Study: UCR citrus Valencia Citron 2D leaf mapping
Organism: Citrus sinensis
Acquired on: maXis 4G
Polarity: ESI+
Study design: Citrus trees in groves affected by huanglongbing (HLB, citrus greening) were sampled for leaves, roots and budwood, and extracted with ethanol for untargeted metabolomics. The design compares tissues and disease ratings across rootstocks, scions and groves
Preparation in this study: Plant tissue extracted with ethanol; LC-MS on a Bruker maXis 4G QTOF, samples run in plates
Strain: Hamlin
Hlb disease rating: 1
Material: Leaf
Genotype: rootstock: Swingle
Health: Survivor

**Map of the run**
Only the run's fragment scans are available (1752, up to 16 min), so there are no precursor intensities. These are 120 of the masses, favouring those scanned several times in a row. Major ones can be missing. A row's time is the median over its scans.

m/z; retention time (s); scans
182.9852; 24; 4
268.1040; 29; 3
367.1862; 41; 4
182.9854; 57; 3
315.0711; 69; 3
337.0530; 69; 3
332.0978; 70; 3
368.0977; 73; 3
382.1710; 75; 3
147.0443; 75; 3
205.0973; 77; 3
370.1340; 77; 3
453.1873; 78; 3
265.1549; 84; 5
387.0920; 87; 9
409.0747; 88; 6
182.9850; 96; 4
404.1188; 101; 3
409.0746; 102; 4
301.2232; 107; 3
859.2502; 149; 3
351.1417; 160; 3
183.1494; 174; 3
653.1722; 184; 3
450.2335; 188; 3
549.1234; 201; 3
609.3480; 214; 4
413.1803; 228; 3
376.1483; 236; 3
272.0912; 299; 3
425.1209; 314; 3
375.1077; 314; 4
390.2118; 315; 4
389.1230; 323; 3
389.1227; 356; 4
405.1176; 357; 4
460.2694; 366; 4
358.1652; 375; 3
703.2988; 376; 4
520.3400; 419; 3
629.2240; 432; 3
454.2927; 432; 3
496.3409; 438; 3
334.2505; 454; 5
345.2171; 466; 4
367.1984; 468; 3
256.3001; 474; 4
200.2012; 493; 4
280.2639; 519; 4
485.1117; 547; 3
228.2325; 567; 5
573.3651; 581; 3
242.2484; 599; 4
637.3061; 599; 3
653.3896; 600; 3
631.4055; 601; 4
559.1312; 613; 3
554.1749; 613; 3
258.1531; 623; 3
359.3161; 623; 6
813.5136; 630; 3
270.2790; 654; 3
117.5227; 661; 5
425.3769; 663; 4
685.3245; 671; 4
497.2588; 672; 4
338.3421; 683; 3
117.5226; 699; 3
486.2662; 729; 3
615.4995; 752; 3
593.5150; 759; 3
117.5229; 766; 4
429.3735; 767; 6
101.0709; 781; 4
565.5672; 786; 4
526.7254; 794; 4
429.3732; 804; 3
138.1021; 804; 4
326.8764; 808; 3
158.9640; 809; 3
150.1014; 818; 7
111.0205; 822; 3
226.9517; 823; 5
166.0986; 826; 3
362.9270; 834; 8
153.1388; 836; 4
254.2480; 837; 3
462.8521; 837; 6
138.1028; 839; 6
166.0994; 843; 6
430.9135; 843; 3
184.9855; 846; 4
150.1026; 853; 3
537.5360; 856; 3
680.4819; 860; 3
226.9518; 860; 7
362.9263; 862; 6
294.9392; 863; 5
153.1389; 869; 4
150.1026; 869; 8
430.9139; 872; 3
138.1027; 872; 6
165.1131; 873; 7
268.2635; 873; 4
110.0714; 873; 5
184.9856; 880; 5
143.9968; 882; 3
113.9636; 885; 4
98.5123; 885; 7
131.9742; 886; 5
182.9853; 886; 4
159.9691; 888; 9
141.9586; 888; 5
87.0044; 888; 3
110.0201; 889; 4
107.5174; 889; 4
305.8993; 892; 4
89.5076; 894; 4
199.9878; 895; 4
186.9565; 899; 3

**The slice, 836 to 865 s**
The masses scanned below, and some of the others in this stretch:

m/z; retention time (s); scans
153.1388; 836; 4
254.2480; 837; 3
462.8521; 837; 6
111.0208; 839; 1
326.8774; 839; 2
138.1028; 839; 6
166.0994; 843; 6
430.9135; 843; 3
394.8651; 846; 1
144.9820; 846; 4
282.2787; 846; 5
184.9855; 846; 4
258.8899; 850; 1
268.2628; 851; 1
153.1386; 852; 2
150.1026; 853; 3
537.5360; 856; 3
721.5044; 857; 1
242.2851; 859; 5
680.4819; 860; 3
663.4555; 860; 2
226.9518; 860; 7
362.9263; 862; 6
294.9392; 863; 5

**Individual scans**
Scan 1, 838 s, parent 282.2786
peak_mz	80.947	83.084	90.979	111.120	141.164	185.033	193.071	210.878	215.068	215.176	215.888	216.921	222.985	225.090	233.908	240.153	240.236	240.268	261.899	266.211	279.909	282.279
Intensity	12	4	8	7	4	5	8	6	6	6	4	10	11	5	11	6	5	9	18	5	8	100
Best ion formula, uncertain: C18H36NO+.

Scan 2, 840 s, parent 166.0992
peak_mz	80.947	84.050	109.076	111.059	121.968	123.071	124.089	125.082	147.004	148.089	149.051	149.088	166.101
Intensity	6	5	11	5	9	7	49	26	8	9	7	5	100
Neutral losses: H2O to 148.089, C2H2O to 124.089.

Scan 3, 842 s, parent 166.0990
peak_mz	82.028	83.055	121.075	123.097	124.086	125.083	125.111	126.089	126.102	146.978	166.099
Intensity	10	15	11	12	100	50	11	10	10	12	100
Tentative formulas, best first: C8H12N3O+, score 0.11.

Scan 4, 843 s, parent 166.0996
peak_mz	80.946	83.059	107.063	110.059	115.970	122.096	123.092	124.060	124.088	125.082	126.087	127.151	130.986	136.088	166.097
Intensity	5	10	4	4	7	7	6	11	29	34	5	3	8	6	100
Neutral losses: CH2O to 136.088. Low-mass fragments fit 123.092 C7H11N2+.

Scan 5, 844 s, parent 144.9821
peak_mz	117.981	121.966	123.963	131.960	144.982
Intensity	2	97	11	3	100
Likely inorganic or metal-containing ion. Estimated probability 0.80.

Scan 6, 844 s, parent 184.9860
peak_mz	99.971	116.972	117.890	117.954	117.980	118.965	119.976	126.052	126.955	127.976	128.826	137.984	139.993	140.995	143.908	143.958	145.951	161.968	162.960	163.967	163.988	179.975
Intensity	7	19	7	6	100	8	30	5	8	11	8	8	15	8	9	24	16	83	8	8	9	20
Likely inorganic or metal-containing ion. Estimated probability 0.80.

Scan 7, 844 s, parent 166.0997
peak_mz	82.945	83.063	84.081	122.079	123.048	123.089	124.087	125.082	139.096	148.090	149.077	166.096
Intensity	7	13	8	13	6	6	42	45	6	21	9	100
Neutral losses: H2O to 148.090.

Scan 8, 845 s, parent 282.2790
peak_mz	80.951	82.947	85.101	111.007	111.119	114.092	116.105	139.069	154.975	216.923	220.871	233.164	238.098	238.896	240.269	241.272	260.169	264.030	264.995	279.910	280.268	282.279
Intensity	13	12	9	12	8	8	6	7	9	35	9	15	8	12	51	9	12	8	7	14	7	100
Best ion formula, uncertain: C18H36NO+.

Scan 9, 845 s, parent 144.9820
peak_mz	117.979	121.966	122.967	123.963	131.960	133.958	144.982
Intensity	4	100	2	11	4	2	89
Likely inorganic or metal-containing ion. Estimated probability 0.80.

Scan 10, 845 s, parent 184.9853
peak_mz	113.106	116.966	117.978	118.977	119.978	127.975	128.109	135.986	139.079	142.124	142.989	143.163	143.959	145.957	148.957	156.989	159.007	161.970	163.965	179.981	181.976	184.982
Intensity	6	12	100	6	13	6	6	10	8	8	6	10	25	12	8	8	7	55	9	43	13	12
Likely inorganic or metal-containing ion. Estimated probability 0.80.

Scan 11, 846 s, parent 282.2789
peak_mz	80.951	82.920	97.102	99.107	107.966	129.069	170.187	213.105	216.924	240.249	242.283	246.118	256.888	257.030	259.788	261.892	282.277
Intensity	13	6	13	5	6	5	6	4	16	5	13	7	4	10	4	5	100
Best ion formula, uncertain: C18H36NO+. A better scan would help confirm this.

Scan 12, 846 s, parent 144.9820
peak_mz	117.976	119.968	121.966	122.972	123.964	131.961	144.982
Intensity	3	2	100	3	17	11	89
Likely inorganic or metal-containing ion. Estimated probability 0.80.

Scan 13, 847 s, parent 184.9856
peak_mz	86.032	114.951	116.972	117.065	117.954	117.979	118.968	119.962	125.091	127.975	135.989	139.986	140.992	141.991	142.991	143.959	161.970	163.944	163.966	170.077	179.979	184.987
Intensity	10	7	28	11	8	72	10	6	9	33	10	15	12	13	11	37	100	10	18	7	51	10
Likely inorganic or metal-containing ion. Estimated probability 0.80.

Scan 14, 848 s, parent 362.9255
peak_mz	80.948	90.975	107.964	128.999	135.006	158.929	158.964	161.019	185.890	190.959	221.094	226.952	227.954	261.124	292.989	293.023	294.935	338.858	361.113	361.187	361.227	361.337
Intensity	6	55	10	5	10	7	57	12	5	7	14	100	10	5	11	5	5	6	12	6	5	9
Likely salt cluster ion. Estimated probability 0.80.

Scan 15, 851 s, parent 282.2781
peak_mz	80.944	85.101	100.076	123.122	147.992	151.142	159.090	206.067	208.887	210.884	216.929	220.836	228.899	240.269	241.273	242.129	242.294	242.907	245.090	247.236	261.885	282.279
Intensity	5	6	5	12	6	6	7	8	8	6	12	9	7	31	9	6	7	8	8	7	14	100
Best ion formula, uncertain: C18H36NO+. A better scan would help confirm this.

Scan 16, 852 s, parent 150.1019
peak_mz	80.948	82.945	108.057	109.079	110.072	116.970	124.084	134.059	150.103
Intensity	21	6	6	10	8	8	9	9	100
Best ion formula, uncertain: C8H12N3+. A better scan would help confirm this.

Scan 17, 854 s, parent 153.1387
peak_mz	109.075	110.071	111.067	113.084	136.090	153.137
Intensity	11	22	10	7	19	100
Best ion formula, uncertain: C9H17N2+. A better scan would help confirm this.

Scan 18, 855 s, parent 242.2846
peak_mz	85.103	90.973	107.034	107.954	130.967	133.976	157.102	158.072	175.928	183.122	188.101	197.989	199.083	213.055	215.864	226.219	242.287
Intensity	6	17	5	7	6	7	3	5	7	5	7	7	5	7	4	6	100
Low-mass fragments fit 85.103 C6H13+.

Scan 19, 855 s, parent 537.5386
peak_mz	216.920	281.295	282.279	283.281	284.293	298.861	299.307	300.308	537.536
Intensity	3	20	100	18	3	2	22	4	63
Tentatively N-[2-(hexadecanoylamino)ethyl]hexadecanamide, CCCCCCCCCCCCCCCC(=O)NCCNC(=O)CCCCCCCCCCCCCCC or a related isomer (C34H68N2O2, [M+H]+). A better scan would help confirm this. Estimated probability 0.57.
Fragment ions:
- 537.536 = precursor
- 299.307 = C18H39N2O+
- 282.279 = C18H36NO+
- 281.295 = C18H37N2+

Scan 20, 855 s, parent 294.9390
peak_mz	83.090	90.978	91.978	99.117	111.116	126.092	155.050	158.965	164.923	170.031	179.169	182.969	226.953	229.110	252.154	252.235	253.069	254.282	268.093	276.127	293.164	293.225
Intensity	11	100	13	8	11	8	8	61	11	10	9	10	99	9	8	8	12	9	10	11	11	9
Likely salt cluster ion. Estimated probability 0.80.

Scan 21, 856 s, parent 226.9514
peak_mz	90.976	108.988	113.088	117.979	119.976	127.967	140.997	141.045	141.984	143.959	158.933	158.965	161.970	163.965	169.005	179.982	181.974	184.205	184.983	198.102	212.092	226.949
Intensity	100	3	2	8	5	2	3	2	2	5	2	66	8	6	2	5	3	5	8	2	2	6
Likely salt cluster ion. Estimated probability 0.80.

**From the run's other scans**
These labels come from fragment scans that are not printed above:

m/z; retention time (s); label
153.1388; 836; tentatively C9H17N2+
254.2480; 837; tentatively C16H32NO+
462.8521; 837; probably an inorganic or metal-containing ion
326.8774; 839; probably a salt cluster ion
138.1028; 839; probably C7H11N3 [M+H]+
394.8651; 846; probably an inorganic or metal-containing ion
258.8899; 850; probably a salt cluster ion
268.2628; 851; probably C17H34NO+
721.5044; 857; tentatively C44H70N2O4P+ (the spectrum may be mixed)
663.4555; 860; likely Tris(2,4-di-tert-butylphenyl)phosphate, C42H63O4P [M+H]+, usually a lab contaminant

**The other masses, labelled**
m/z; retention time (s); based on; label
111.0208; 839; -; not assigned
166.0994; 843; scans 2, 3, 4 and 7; not assigned
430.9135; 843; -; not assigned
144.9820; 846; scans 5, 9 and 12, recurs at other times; probably an inorganic or metal-containing ion (perhaps background, or a peak's tail)
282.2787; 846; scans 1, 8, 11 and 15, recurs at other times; tentatively C18H36NO+ (perhaps background, or a peak's tail)
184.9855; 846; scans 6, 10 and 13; probably an inorganic or metal-containing ion
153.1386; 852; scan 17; tentatively C9H17N2+
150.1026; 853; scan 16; tentatively C8H12N3+
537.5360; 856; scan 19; tentatively N-[2-(hexadecanoylamino)ethyl]hexadecanamide or an isomer, C34H68N2O2 [M+H]+, usually a lab contaminant
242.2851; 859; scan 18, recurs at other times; not assigned (perhaps background, or a peak's tail)
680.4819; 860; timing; probably [M+NH4]+ of the molecule that gives 663.4555 (likely Tris(2,4-di-tert-butylphenyl)phosphate), usually a lab contaminant
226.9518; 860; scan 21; probably a salt cluster ion
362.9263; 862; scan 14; probably a salt cluster ion
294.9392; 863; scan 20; probably a salt cluster ion

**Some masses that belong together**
- At 860 s, 2 masses probably come from one molecule, likely Tris(2,4-di-tert-butylphenyl)phosphate (C42H63O4P), usually a lab contaminant: 663.4555 [M+H]+ and 680.4819 [M+NH4]+.